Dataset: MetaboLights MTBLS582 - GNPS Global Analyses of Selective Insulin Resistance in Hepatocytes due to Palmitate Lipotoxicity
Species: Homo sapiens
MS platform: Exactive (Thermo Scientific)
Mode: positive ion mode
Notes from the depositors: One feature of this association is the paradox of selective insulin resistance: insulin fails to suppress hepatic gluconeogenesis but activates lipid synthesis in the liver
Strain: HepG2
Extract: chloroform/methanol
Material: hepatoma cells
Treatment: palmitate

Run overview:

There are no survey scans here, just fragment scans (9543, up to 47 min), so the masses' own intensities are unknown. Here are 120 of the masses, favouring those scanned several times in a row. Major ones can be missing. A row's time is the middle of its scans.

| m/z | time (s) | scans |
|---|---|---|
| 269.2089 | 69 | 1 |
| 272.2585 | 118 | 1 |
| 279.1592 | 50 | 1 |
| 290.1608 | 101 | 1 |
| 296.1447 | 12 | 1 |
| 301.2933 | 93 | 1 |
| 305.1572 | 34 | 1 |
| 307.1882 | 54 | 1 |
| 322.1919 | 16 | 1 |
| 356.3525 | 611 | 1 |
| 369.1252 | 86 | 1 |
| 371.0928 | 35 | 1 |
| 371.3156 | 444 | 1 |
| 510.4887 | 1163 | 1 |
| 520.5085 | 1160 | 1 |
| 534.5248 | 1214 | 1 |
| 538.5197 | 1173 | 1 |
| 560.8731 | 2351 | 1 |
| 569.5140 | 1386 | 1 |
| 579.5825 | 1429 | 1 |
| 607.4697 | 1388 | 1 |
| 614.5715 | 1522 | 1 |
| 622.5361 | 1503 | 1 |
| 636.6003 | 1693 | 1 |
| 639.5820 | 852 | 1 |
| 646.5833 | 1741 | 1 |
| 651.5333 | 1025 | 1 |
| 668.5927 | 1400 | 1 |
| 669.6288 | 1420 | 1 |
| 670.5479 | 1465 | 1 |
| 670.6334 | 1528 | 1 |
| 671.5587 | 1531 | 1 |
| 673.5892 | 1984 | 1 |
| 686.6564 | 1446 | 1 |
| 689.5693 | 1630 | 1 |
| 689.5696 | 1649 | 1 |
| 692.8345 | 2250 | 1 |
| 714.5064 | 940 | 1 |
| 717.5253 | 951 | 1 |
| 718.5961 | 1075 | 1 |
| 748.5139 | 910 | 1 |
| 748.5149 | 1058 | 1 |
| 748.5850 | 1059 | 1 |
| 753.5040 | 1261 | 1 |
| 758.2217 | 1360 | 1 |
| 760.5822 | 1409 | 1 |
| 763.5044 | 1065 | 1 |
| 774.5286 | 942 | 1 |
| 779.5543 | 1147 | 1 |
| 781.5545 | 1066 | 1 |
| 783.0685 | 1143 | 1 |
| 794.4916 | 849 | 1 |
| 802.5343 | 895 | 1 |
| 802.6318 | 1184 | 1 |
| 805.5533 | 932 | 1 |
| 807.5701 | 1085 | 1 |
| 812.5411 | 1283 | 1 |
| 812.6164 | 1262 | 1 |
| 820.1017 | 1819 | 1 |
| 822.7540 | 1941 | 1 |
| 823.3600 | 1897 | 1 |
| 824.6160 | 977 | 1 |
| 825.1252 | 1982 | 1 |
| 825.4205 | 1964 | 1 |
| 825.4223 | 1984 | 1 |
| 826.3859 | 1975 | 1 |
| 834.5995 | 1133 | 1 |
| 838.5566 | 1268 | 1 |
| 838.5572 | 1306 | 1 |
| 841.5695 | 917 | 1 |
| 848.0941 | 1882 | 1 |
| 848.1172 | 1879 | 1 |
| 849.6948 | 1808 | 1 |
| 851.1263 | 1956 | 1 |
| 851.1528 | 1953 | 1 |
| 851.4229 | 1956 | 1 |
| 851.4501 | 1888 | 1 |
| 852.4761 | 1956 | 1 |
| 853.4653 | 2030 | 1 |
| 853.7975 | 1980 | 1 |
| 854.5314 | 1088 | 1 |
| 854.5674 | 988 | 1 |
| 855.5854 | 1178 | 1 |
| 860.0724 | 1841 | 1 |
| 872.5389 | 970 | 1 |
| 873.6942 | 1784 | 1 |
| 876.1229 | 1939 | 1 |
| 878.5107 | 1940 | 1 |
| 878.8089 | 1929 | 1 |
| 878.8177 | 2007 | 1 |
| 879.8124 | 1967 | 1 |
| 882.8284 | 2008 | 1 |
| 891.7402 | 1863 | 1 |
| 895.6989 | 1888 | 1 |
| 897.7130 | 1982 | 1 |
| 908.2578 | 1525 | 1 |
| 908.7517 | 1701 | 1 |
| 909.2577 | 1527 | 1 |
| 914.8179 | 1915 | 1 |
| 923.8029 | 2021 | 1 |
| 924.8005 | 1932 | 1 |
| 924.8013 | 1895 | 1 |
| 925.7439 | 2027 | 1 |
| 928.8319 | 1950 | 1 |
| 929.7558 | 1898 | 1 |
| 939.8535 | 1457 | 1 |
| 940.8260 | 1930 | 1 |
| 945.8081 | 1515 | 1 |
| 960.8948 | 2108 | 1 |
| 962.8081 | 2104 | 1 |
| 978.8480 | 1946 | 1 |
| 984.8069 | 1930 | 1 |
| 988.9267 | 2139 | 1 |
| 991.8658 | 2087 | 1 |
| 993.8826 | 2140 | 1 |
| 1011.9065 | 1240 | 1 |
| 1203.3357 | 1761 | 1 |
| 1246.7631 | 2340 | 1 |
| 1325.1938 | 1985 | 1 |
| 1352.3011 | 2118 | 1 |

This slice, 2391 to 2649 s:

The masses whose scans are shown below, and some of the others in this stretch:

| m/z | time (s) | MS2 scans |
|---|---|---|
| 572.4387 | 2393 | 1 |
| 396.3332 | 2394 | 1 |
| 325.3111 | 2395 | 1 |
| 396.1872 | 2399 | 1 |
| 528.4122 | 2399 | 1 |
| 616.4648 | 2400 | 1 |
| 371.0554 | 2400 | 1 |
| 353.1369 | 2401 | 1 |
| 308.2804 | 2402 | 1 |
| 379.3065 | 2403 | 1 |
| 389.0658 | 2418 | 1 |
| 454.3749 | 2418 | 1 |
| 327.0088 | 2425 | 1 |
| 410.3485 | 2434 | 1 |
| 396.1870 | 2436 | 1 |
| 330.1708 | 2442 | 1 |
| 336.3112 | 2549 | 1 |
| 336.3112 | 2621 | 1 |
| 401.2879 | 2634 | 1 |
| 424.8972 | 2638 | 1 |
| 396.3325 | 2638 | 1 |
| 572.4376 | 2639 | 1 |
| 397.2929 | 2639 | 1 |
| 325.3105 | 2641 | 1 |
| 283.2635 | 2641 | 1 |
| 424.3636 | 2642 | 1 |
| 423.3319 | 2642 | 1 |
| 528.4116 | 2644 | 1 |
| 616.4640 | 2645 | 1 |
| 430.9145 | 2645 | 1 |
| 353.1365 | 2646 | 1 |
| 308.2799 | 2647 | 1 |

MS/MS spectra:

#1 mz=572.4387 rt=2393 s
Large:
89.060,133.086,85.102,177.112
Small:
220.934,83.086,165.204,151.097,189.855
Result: Tentatively CCCCCCCCCCOCCOCCOCCOCCOCCOCCOCCOCCOCCO or a related isomer (C28H58O10, [M+NH4]+). (p = 0.52).
Structure candidates for C28H58O10 [M+NH4]+, most likely first:
  0.31 CCCCCCCCCCOCCOCCOCCOCCOCCOCCOCCOCCOCCO
  0.04 CC(C)CCCCCCCOCCOCCOCCOCCOCCOCCOCCOCCOCCO
  0.65 other
Annotated peaks:
  m/z 83.086 C6H11+
  m/z 85.102 C6H13+
  m/z 89.060 C4H9O2+
  m/z 133.086 C6H13O3+

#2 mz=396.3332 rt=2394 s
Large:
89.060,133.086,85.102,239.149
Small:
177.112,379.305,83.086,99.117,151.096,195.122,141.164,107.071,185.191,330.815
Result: Tentatively 2-[2-[2-[2-(2-decoxyethoxy)ethoxy]ethoxy]ethoxy]ethanol, CCCCCCCCCCOCCOCCOCCOCCOCCO or a related isomer (C20H42O6, [M+NH4]+). (p = 0.52). Likely class: Organooxygen compounds.
Structure candidates for C20H42O6 [M+NH4]+, most likely first:
  0.32 2-[2-[2-[2-(2-decoxyethoxy)ethoxy]ethoxy]ethoxy]ethanol, CCCCCCCCCCOCCOCCOCCOCCOCCO
  0.06 CCCCC(C)CCCCOCCOCCOCCOCCOCCO
  0.05 CCCCCCC(C)CCOCCOCCOCCOCCOCCO
  0.04 CC(C)CCCCCCCOCCOCCOCCOCCOCCO
  0.04 CCCCCC(C)CCCOCCOCCOCCOCCOCCO
  0.49 other
Annotated peaks:
  m/z 83.086 C6H11+
  m/z 85.102 C6H13+
  m/z 89.060 C4H9O2+
  m/z 99.117 C7H15+
  m/z 133.086 C6H13O3+
  m/z 151.096 C6H15O4+
  m/z 177.112 C8H17O4+

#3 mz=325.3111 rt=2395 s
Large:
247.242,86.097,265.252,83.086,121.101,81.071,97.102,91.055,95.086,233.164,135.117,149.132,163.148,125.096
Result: By mass alone: 121.101 C9H13+, 97.102 C7H13+, 95.086 C7H11+, 91.055 C7H7+, 86.097 C5H12N+, 83.086 C6H11+, 81.071 C6H9+.

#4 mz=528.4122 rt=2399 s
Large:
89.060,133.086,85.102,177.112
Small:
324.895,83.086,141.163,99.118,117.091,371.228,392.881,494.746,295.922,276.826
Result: Tentatively CCCCCCCCCCOCCOCCOCCOCCOCCOCCOCCOCCO or a related isomer (C26H54O9, [M+NH4]+). (p = 0.52). Likely class: Organooxygen compounds.
Structure candidates for C26H54O9 [M+NH4]+, most likely first:
  0.29 CCCCCCCCCCOCCOCCOCCOCCOCCOCCOCCOCCO
  0.08 CC(C)CCCCCCCOCCOCCOCCOCCOCCOCCOCCOCCO
  0.04 CCCCCC(CCC)COCCOCCOCCOCCOCCOCCOCCOCCO
  0.59 other
Annotated peaks:
  m/z 83.086 C6H11+
  m/z 85.102 C6H13+
  m/z 89.060 C4H9O2+
  m/z 133.086 C6H13O3+
  m/z 141.163 C10H21+
  m/z 177.112 C8H17O4+

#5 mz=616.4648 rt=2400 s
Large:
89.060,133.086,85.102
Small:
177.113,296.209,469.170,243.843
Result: Tentatively CCCCCCCCCCOCCOCCOCCOCCOCCOCCOCCOCCOCCOCCO or a related isomer (C30H62O11, [M+NH4]+). (p = 0.52).
Structure candidates for C30H62O11 [M+NH4]+, most likely first:
  0.36 CCCCCCCCCCOCCOCCOCCOCCOCCOCCOCCOCCOCCOCCO
  0.64 other
Annotated peaks:
  m/z 85.102 C6H13+
  m/z 89.060 C4H9O2+
  m/z 133.086 C6H13O3+
  m/z 177.113 C8H17O4+
  m/z 296.209 C13H30NO6+

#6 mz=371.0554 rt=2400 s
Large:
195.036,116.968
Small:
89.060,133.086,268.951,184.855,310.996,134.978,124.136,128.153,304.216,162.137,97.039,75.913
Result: Likely metal adduct ion. (p = 0.78)

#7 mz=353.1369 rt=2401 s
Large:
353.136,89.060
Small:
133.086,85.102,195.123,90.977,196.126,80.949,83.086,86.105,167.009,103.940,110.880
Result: By mass alone: 133.086 C6H13O3+, 89.060 C4H9O2+, 85.102 C6H13+, 83.086 C6H11+.

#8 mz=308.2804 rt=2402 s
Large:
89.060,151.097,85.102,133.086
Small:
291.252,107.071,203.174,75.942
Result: Tentatively 2-[2-(2-decoxyethoxy)ethoxy]ethanol, CCCCCCCCCCOCCOCCOCCO or a related isomer (C16H34O4, [M+NH4]+). (p = 0.52). Likely class: Organooxygen compounds.
Structure candidates for C16H34O4 [M+NH4]+, most likely first:
  0.34 2-[2-(2-decoxyethoxy)ethoxy]ethanol, CCCCCCCCCCOCCOCCOCCO
  0.11 2-[2-[2-(8-methylnonoxy)ethoxy]ethoxy]ethanol, CC(C)CCCCCCCOCCOCCOCCO
  0.55 other
Annotated peaks:
  m/z 85.102 C6H13+
  m/z 107.071 C4H11O3+
  m/z 151.097 C6H15O4+

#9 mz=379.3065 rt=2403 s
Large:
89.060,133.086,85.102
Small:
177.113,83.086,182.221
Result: Tentatively 2-[2-[2-[2-(2-decoxyethoxy)ethoxy]ethoxy]ethoxy]ethanol, CCCCCCCCCCOCCOCCOCCOCCOCCO or a related isomer (C20H42O6, [M+H]+). (p = 0.51). Likely class: Organooxygen compounds.
Structure candidates for C20H42O6 [M+H]+, most likely first:
  0.42 2-[2-[2-[2-(2-decoxyethoxy)ethoxy]ethoxy]ethoxy]ethanol, CCCCCCCCCCOCCOCCOCCOCCOCCO
  0.06 CCCCCCC(C)CCOCCOCCOCCOCCOCCO
  0.52 other
Annotated peaks:
  m/z 83.086 C6H11+
  m/z 85.102 C6H13+
  m/z 89.060 C4H9O2+
  m/z 133.086 C6H13O3+
  m/z 177.113 C8H17O4+

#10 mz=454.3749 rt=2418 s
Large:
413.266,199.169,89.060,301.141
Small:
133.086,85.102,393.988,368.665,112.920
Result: By mass alone: 133.086 C6H13O3+, 89.060 C4H9O2+, 85.102 C6H13+.

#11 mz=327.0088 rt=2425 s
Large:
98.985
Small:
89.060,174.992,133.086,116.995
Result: Best ion formula, uncertain: C9H19Cl3O4P+.

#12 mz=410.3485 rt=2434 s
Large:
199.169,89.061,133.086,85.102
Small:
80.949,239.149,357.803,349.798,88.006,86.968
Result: Best ion formula, uncertain: C21H48NO6+. (p = 0.66). Likely class: Organooxygen compounds.
Structure candidates for C21H44O6 [M+NH4]+, most likely first:
  0.07 2-[2-[2-[2-(2-undecoxyethoxy)ethoxy]ethoxy]ethoxy]ethanol, CCCCCCCCCCCOCCOCCOCCOCCOCCO
  0.07 CCCCCCCC(C)CCOCCOCCOCCOCCOCCO
  0.86 other
Annotated peaks:
  m/z 85.102 C6H13+
  m/z 199.169 C12H23O2+

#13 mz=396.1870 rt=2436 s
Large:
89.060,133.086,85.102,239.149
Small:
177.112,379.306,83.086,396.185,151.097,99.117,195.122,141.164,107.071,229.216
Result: By mass alone: 89.060 C4H9O2+, 85.102 C6H13+, 83.086 C6H11+.

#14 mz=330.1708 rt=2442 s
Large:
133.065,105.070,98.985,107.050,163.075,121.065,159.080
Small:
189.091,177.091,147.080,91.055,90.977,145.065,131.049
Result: Tentatively c1cc(OCC2CO2)ccc1Cc1ccc(OCC2CO2)cc1 or a related isomer (C19H20O4, [M+NH4]+). (p = 0.57). Likely class: Benzene and substituted derivatives.
Structure candidates for C19H20O4 [M+NH4]+, most likely first:
  0.18 c1cc(OCC2CO2)ccc1Cc1ccc(OCC2CO2)cc1
  0.12 c1ccc(OCC2CO2)c(Cc2ccccc2OCC2CO2)c1
  0.07 c1ccc(OCC2CO2)c(Cc2ccc(OCC3CO3)cc2)c1
  0.63 other
Annotated peaks:
  m/z 91.055 C7H7+
  m/z 105.070 C8H9+
  m/z 107.050 C7H7O+
  m/z 121.065 C8H9O+
  m/z 131.049 C9H7O+
  m/z 133.065 C9H9O+
  m/z 145.065 C10H9O+
  m/z 147.080 C10H11O+
  m/z 159.080 C11H11O+
  m/z 163.075 C10H11O2+
  m/z 177.091 C11H13O2+
  m/z 189.091 C12H13O2+

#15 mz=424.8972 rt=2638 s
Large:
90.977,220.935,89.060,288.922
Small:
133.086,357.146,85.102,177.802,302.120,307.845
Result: By mass alone: 133.086 C6H13O3+, 89.060 C4H9O2+.

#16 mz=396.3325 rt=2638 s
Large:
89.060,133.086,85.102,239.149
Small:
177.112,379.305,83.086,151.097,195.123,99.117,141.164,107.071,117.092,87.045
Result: Tentatively 2-[2-[2-[2-(2-decoxyethoxy)ethoxy]ethoxy]ethoxy]ethanol, CCCCCCCCCCOCCOCCOCCOCCOCCO or a related isomer (C20H42O6, [M+NH4]+). (p = 0.52).
Structure candidates for C20H42O6 [M+NH4]+, most likely first:
  0.32 2-[2-[2-[2-(2-decoxyethoxy)ethoxy]ethoxy]ethoxy]ethanol, CCCCCCCCCCOCCOCCOCCOCCOCCO
  0.06 CCCCC(C)CCCCOCCOCCOCCOCCOCCO
  0.05 CCCCCCC(C)CCOCCOCCOCCOCCOCCO
  0.04 CC(C)CCCCCCCOCCOCCOCCOCCOCCO
  0.04 CCCCCC(C)CCCOCCOCCOCCOCCOCCO
  0.49 other
Annotated peaks:
  m/z 83.086 C6H11+
  m/z 85.102 C6H13+
  m/z 89.060 C4H9O2+
  m/z 99.117 C7H15+
  m/z 133.086 C6H13O3+
  m/z 141.164 C10H21+
  m/z 151.097 C6H15O4+
  m/z 177.112 C8H17O4+
  m/z 195.123 C8H19O5+

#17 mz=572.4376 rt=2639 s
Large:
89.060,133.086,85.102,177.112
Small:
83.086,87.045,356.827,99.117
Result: Tentatively CCCCCCCCCCOCCOCCOCCOCCOCCOCCOCCOCCOCCO or a related isomer (C28H58O10, [M+NH4]+). (p = 0.52). Likely class: Organooxygen compounds.
Structure candidates for C28H58O10 [M+NH4]+, most likely first:
  0.32 CCCCCCCCCCOCCOCCOCCOCCOCCOCCOCCOCCOCCO
  0.04 CC(C)CCCCCCCOCCOCCOCCOCCOCCOCCOCCOCCOCCO
  0.64 other
Annotated peaks:
  m/z 83.086 C6H11+
  m/z 85.102 C6H13+
  m/z 87.045 C4H7O2+
  m/z 89.060 C4H9O2+
  m/z 133.086 C6H13O3+
  m/z 177.112 C8H17O4+

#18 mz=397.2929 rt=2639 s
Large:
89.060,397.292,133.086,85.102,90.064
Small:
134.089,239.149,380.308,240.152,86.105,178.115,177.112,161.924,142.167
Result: By mass alone: 133.086 C6H13O3+, 89.060 C4H9O2+, 85.102 C6H13+.

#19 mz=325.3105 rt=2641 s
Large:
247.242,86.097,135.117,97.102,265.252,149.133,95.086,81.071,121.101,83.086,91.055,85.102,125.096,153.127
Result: By mass alone: 125.096 C8H13O+, 121.101 C9H13+, 97.102 C7H13+, 95.086 C7H11+, 91.055 C7H7+, 86.097 C5H12N+, 85.102 C6H13+, 83.086 C6H11+, 81.071 C6H9+.

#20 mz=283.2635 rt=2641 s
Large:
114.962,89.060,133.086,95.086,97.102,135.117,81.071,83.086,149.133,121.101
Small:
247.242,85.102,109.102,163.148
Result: The ion is C18H35O2+. (p = 1.00).
Annotated peaks:
  m/z 81.071 C6H9+
  m/z 83.086 C6H11+
  m/z 85.102 C6H13+
  m/z 95.086 C7H11+
  m/z 97.102 C7H13+
  m/z 109.102 C8H13+
  m/z 121.101 C9H13+
  m/z 135.117 C10H15+
  m/z 149.133 C11H17+

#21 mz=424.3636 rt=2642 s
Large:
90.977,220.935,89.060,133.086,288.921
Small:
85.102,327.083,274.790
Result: Best ion formula, uncertain: C22H50NO6+. Much of the strong signal is not assigned to this ion.

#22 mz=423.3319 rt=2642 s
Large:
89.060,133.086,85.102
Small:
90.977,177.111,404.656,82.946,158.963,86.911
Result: Tentatively CCCCCCCCCCOCCOCCOCCOCCOCCOCCO or a related isomer (C22H46O7, [M+H]+). (p = 0.52). Likely class: Organooxygen compounds.
Structure candidates for C22H46O7 [M+H]+, most likely first:
  0.38 CCCCCCCCCCOCCOCCOCCOCCOCCOCCO
  0.62 other
Annotated peaks:
  m/z 85.102 C6H13+
  m/z 89.060 C4H9O2+
  m/z 133.086 C6H13O3+

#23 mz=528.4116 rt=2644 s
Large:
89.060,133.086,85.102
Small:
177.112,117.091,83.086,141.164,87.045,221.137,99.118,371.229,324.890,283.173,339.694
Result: Tentatively CCCCCCCCCCOCCOCCOCCOCCOCCOCCOCCOCCO or a related isomer (C26H54O9, [M+NH4]+). (p = 0.52). Likely class: Organooxygen compounds.
Structure candidates for C26H54O9 [M+NH4]+, most likely first:
  0.29 CCCCCCCCCCOCCOCCOCCOCCOCCOCCOCCOCCO
  0.08 CC(C)CCCCCCCOCCOCCOCCOCCOCCOCCOCCOCCO
  0.04 CCCCCC(CCC)COCCOCCOCCOCCOCCOCCOCCOCCO
  0.59 other
Annotated peaks:
  m/z 83.086 C6H11+
  m/z 85.102 C6H13+
  m/z 87.045 C4H7O2+
  m/z 89.060 C4H9O2+
  m/z 117.091 C6H13O2+
  m/z 133.086 C6H13O3+
  m/z 141.164 C10H21+
  m/z 177.112 C8H17O4+

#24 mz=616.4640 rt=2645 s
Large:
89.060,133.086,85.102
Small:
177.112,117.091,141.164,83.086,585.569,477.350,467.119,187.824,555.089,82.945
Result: Tentatively CCCCCCCCCCOCCOCCOCCOCCOCCOCCOCCOCCOCCOCCO or a related isomer (C30H62O11, [M+NH4]+). (p = 0.52). Likely class: Organooxygen compounds.
Structure candidates for C30H62O11 [M+NH4]+, most likely first:
  0.36 CCCCCCCCCCOCCOCCOCCOCCOCCOCCOCCOCCOCCOCCO
  0.64 other
Annotated peaks:
  m/z 83.086 C6H11+
  m/z 85.102 C6H13+
  m/z 89.060 C4H9O2+
  m/z 117.091 C6H13O2+
  m/z 133.086 C6H13O3+
  m/z 141.164 C10H21+
  m/z 177.112 C8H17O4+

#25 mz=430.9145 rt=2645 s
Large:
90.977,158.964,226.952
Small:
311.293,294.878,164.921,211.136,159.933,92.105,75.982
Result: Likely salt cluster ion. (p = 0.84)

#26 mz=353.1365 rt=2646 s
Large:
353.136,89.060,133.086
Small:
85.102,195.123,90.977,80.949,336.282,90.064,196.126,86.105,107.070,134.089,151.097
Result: By mass alone: 151.097 C6H15O4+, 133.086 C6H13O3+, 107.070 C4H11O3+, 89.060 C4H9O2+, 85.102 C6H13+. Candidate ion formulas, none certain: C19H22NaO5+, score 0.09.

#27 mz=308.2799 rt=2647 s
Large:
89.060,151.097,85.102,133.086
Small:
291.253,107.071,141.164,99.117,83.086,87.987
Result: Tentatively 2-[2-(2-decoxyethoxy)ethoxy]ethanol, CCCCCCCCCCOCCOCCOCCO or a related isomer (C16H34O4, [M+NH4]+). (p = 0.52). Likely class: Organooxygen compounds.
Structure candidates for C16H34O4 [M+NH4]+, most likely first:
  0.34 2-[2-(2-decoxyethoxy)ethoxy]ethanol, CCCCCCCCCCOCCOCCOCCO
  0.11 2-[2-[2-(8-methylnonoxy)ethoxy]ethoxy]ethanol, CC(C)CCCCCCCOCCOCCOCCO
  0.55 other
Annotated peaks:
  m/z 85.102 C6H13+
  m/z 107.071 C4H11O3+
  m/z 151.097 C6H15O4+

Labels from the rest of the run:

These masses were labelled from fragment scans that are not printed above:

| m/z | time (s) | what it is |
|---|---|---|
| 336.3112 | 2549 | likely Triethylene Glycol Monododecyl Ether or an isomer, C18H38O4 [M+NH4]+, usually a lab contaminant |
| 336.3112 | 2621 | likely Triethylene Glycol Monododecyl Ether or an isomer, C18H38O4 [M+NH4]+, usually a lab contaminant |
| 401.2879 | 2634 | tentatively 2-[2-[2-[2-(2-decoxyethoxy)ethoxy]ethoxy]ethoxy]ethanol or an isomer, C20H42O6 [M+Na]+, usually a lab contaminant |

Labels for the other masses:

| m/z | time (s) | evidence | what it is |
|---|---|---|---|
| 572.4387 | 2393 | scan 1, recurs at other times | tentatively CCCCCCCCCCOCCOCCOCCOCCOCCOCCOCCOCCOCCO or an isomer, C28H58O10 [M+NH4]+, usually a lab contaminant (perhaps background, or a peak's tail) |
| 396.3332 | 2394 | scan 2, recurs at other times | tentatively 2-[2-[2-[2-(2-decoxyethoxy)ethoxy]ethoxy]ethoxy]ethanol or an isomer, C20H42O6 [M+NH4]+, usually a lab contaminant (perhaps background, or a peak's tail) |
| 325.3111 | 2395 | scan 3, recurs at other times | unknown (perhaps background, or a peak's tail) |
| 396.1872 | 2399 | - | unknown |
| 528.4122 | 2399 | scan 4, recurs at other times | tentatively CCCCCCCCCCOCCOCCOCCOCCOCCOCCOCCOCCO or an isomer, C26H54O9 [M+NH4]+, usually a lab contaminant (perhaps background, or a peak's tail) |
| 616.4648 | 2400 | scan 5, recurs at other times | tentatively CCCCCCCCCCOCCOCCOCCOCCOCCOCCOCCOCCOCCOCCO or an isomer, C30H62O11 [M+NH4]+, usually a lab contaminant (perhaps background, or a peak's tail) |
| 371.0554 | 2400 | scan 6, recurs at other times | probably a metal adduct ion (perhaps background, or a peak's tail) |
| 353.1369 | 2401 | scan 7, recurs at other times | unknown (perhaps background, or a peak's tail) |
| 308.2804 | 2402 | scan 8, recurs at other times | tentatively 2-[2-(2-decoxyethoxy)ethoxy]ethanol or an isomer, C16H34O4 [M+NH4]+, usually a lab contaminant (perhaps background, or a peak's tail) |
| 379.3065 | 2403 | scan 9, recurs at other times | tentatively 2-[2-[2-[2-(2-decoxyethoxy)ethoxy]ethoxy]ethoxy]ethanol or an isomer, C20H42O6 [M+H]+, usually a lab contaminant (perhaps background, or a peak's tail) |
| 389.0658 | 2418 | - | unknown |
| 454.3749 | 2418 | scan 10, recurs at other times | unknown (perhaps background, or a peak's tail) |
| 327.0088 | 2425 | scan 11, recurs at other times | tentatively C9H19Cl3O4P+ (perhaps background, or a peak's tail) |
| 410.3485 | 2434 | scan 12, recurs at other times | tentatively C21H48NO6+ (perhaps background, or a peak's tail) |
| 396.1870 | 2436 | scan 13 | unknown |
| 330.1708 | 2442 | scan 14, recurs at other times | tentatively c1cc(OCC2CO2)ccc1Cc1ccc(OCC2CO2)cc1 or an isomer, C19H20O4 [M+NH4]+, usually a lab contaminant (perhaps background, or a peak's tail) |
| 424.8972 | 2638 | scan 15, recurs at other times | unknown (perhaps background, or a peak's tail) |
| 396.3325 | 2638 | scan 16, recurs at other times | tentatively 2-[2-[2-[2-(2-decoxyethoxy)ethoxy]ethoxy]ethoxy]ethanol or an isomer, C20H42O6 [M+NH4]+, usually a lab contaminant (perhaps background, or a peak's tail) |
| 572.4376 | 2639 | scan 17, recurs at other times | tentatively CCCCCCCCCCOCCOCCOCCOCCOCCOCCOCCOCCOCCO or an isomer, C28H58O10 [M+NH4]+, usually a lab contaminant (perhaps background, or a peak's tail) |
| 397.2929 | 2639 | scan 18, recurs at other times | unknown (perhaps background, or a peak's tail) |
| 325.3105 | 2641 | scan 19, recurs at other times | unknown (perhaps background, or a peak's tail) |
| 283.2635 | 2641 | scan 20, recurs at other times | C18H35O2+ (perhaps background, or a peak's tail) |
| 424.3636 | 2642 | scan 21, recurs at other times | tentatively C22H50NO6+ (the spectrum may be mixed) (perhaps background, or a peak's tail) |
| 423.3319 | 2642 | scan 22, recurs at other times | tentatively CCCCCCCCCCOCCOCCOCCOCCOCCOCCO or an isomer, C22H46O7 [M+H]+, usually a lab contaminant (perhaps background, or a peak's tail) |
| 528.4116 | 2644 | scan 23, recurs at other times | tentatively CCCCCCCCCCOCCOCCOCCOCCOCCOCCOCCOCCO or an isomer, C26H54O9 [M+NH4]+, usually a lab contaminant (perhaps background, or a peak's tail) |
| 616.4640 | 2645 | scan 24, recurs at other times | tentatively CCCCCCCCCCOCCOCCOCCOCCOCCOCCOCCOCCOCCOCCO or an isomer, C30H62O11 [M+NH4]+, usually a lab contaminant (perhaps background, or a peak's tail) |
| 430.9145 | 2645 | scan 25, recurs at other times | probably a salt cluster ion (perhaps background, or a peak's tail) |
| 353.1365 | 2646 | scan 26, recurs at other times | unknown (perhaps background, or a peak's tail) |
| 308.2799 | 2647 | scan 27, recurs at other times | tentatively 2-[2-(2-decoxyethoxy)ethoxy]ethanol or an isomer, C16H34O4 [M+NH4]+, usually a lab contaminant (perhaps background, or a peak's tail) |